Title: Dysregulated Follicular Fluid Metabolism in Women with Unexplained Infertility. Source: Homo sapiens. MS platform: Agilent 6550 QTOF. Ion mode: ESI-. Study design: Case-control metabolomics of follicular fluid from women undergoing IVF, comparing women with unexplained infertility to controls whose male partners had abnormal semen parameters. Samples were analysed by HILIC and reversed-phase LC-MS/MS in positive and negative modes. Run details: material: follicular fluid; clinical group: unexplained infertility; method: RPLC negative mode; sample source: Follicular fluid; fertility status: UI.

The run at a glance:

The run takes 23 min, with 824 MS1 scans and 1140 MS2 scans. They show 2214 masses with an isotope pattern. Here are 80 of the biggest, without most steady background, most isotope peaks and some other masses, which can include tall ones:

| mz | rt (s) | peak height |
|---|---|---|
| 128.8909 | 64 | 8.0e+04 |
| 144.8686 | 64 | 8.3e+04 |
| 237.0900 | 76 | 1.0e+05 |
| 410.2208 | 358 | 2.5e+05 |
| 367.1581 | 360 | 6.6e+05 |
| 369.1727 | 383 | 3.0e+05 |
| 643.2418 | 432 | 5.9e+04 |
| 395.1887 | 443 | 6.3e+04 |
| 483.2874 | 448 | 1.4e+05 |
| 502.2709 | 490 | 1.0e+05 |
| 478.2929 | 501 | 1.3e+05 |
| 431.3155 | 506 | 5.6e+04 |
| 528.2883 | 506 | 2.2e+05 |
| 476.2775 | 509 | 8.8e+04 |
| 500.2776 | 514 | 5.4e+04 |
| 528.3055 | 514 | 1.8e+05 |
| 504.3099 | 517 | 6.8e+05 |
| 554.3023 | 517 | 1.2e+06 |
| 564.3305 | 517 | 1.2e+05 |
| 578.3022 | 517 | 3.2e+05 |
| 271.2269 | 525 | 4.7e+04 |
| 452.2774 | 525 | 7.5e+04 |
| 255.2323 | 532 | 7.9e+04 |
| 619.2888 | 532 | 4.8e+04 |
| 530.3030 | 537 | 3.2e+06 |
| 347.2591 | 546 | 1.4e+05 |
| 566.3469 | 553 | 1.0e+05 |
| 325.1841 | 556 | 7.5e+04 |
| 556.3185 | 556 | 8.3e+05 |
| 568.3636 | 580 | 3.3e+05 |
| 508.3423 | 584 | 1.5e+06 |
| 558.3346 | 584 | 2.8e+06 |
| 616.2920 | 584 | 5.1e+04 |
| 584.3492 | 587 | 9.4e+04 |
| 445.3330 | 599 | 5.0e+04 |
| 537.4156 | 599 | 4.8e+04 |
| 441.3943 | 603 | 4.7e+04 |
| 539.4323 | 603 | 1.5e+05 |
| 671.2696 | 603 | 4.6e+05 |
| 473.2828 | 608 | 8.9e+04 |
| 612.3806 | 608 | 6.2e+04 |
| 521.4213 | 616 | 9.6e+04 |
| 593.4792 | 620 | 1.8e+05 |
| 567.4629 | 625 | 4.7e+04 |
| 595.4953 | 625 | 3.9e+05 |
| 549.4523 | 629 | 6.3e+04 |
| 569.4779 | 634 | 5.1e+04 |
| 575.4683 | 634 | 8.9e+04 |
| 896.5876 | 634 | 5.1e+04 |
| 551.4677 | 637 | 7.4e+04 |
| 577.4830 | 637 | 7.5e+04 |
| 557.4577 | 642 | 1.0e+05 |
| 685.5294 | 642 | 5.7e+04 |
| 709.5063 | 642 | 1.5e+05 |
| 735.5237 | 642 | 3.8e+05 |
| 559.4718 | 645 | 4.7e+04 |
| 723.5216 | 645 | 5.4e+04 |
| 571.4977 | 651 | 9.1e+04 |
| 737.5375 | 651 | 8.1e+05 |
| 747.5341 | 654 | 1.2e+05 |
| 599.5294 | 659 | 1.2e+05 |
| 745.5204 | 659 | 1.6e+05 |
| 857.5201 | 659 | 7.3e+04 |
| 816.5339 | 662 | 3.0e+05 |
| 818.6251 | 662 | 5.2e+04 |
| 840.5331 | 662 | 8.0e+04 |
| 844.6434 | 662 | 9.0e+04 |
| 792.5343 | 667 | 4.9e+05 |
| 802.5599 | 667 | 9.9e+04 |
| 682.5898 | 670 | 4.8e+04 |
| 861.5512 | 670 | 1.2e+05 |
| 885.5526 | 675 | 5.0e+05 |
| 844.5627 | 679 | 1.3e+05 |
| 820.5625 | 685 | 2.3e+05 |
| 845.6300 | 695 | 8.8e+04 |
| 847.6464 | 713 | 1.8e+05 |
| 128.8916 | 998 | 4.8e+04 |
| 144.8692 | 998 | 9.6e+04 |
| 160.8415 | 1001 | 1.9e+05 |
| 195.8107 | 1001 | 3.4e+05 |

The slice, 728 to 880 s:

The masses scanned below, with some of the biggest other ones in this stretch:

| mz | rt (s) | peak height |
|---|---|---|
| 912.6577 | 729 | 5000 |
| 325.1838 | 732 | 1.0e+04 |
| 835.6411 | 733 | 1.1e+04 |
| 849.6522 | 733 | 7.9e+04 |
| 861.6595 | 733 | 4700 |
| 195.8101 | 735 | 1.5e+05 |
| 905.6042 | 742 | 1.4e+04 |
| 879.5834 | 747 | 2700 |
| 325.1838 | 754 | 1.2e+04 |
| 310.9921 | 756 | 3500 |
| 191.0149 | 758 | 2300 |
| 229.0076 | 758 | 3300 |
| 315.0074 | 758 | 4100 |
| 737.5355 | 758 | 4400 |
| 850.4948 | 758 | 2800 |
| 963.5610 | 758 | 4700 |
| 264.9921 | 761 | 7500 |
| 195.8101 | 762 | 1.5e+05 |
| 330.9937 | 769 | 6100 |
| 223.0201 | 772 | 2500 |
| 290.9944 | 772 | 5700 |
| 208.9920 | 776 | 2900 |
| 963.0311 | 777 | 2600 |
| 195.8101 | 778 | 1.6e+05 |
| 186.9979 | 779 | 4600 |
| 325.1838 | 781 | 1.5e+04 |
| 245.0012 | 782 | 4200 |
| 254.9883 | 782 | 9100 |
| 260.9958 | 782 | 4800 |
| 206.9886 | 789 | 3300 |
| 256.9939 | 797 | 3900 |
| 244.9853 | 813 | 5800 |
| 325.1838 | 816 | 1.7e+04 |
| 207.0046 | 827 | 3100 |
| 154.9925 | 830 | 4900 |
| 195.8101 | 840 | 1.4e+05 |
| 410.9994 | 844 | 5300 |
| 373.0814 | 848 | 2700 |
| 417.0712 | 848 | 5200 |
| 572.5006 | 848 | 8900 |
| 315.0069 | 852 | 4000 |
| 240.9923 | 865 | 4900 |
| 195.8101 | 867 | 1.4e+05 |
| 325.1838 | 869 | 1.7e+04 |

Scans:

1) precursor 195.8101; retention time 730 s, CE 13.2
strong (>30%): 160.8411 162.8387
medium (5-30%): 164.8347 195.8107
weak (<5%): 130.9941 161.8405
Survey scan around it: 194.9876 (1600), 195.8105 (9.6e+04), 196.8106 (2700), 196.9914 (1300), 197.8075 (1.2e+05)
Likely inorganic or metal-containing ion.

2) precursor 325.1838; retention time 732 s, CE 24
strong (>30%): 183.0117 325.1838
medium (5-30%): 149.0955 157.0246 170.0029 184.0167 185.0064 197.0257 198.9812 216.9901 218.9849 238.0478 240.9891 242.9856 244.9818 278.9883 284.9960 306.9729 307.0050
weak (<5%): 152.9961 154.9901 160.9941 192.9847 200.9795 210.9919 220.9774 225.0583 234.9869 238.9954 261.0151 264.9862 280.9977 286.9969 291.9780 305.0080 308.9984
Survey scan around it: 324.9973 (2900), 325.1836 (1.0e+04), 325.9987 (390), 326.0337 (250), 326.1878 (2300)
Ion formula probably C18H29O3S-. A better scan would help confirm this.

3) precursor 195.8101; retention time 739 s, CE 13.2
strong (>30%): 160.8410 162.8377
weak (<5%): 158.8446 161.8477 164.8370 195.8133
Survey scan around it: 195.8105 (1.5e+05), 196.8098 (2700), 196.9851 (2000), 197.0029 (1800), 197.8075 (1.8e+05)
Likely inorganic or metal-containing ion.

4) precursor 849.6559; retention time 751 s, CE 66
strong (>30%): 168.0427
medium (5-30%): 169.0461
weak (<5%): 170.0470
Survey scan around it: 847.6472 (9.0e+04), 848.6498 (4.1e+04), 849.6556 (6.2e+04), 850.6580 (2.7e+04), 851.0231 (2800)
Tentatively the lipid SM 42:1;O2 (C47H95N2O6P, [M+Cl]-).

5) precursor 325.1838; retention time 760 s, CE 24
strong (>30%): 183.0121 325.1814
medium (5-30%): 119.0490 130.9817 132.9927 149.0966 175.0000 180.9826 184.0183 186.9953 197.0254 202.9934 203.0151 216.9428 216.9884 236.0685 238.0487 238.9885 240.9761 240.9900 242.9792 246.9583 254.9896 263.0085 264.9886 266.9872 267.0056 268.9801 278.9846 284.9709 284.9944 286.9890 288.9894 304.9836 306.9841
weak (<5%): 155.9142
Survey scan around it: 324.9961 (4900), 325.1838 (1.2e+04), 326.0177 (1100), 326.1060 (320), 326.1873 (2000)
Ion formula C18H29O3S-; adduct and structure open. A better scan would help confirm this.

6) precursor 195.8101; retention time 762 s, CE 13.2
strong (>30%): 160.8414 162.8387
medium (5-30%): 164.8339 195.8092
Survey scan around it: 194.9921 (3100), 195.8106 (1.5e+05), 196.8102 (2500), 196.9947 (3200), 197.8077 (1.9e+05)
Likely inorganic or metal-containing ion.

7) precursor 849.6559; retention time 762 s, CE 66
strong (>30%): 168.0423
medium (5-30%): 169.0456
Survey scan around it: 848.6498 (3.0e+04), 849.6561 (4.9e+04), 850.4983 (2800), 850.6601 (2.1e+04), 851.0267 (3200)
Tentatively the lipid SM 42:1;O2 (C47H95N2O6P, [M+Cl]-).

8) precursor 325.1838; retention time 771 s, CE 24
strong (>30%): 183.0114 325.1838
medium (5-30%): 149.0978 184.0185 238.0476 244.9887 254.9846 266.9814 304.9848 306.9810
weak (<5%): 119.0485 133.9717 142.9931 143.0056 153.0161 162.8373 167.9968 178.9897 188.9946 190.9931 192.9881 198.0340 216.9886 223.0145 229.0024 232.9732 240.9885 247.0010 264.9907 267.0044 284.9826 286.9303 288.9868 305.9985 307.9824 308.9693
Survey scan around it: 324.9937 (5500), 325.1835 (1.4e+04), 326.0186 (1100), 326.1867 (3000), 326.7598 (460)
Ion formula C18H29O3S-; adduct and structure open. A better scan would help confirm this.

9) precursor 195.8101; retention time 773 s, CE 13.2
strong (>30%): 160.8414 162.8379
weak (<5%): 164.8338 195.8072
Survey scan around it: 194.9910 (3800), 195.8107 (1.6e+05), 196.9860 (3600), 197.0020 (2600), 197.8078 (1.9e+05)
Likely inorganic or metal-containing ion.

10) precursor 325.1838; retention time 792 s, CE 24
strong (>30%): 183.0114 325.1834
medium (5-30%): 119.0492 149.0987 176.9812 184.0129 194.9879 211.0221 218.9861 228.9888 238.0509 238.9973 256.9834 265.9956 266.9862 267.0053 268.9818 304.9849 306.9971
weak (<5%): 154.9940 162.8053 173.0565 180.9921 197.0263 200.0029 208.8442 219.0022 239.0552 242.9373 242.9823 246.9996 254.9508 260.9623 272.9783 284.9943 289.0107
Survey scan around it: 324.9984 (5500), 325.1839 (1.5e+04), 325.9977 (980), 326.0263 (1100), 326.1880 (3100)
Ion formula C18H29O3S-; adduct and structure open. A better scan would help confirm this.

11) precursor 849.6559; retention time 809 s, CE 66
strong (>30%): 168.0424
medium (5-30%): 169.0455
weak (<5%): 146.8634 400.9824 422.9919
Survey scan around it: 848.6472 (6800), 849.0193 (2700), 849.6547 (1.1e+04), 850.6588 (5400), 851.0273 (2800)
Tentatively the lipid SM 42:1;O2 (C47H95N2O6P, [M+Cl]-).

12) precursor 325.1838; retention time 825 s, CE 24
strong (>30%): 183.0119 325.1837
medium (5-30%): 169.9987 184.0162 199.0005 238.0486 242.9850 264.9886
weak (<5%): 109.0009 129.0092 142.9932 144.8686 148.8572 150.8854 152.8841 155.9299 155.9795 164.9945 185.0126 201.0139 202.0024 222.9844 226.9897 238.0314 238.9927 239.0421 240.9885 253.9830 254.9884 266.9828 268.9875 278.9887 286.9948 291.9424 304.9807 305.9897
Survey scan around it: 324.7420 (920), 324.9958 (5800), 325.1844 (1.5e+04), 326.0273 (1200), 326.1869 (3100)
Ion formula probably C18H29O3S-. A better scan would help confirm this.

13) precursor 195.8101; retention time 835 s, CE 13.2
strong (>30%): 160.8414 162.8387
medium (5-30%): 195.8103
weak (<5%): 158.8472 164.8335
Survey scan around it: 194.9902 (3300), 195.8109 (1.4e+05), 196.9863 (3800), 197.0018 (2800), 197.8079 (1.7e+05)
Likely inorganic or metal-containing ion.

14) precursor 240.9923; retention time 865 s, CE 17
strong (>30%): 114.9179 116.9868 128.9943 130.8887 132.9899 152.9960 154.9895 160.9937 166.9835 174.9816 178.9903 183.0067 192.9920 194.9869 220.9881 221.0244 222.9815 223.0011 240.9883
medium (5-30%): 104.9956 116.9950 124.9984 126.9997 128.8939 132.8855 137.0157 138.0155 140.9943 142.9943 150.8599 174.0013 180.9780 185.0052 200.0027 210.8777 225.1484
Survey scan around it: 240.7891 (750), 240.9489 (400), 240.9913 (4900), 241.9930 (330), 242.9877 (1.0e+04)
Losses from the precursor: H2O to 222.9815, CH2O2 to 194.9869. No formula scored well. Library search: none.

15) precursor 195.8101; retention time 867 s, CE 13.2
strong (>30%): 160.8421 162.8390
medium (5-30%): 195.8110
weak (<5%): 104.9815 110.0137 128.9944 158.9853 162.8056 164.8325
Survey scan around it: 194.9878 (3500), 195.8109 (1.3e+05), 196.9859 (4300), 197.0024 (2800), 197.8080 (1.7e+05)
Likely inorganic or metal-containing ion.

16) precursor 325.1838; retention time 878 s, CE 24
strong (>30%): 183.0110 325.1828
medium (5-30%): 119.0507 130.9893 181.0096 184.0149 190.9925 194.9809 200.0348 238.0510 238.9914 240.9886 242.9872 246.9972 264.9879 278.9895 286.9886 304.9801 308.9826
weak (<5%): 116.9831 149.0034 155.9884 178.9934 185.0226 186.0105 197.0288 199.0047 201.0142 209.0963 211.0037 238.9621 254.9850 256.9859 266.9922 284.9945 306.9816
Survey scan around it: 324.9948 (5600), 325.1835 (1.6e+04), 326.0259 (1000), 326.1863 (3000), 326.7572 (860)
Ion formula C18H29O3S-; adduct and structure open. A better scan would help confirm this.

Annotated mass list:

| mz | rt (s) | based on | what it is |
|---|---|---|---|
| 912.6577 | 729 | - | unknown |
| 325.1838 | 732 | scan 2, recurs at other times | tentatively C18H29O3S- (perhaps background, or a peak's tail) |
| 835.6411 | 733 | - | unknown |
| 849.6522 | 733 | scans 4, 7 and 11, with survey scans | probably an isotope peak of 847.6464, and not the ion that its scan alone suggests |
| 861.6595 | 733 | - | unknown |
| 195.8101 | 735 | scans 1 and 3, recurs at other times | probably an inorganic or metal-containing ion (perhaps background, or a peak's tail) |
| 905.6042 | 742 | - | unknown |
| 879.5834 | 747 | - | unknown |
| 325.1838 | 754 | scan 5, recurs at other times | probably C18H29O3S- (perhaps background, or a peak's tail) |
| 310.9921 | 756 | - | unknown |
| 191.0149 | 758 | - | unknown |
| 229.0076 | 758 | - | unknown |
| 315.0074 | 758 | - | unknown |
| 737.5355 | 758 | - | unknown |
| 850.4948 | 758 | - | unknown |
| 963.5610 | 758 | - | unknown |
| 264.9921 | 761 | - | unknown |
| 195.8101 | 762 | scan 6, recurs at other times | probably an inorganic or metal-containing ion (perhaps background, or a peak's tail) |
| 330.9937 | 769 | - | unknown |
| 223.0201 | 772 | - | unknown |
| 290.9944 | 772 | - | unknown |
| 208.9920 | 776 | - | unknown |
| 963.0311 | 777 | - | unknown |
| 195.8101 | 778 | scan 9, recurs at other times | probably an inorganic or metal-containing ion (perhaps background, or a peak's tail) |
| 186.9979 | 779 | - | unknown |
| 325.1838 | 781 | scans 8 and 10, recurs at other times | probably C18H29O3S- (perhaps background, or a peak's tail) |
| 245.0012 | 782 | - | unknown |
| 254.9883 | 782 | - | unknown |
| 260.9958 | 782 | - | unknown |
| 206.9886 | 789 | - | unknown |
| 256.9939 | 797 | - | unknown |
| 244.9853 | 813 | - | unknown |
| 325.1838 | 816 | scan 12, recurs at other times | tentatively C18H29O3S- (perhaps background, or a peak's tail) |
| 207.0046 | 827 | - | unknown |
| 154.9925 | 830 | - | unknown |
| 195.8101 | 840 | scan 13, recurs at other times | probably an inorganic or metal-containing ion (perhaps background, or a peak's tail) |
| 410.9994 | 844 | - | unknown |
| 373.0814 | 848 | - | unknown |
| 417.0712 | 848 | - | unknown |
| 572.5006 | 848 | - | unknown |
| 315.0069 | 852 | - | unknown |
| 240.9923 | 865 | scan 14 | unknown |
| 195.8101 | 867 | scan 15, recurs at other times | probably an inorganic or metal-containing ion (perhaps background, or a peak's tail) |
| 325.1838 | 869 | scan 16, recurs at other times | probably C18H29O3S- (perhaps background, or a peak's tail) |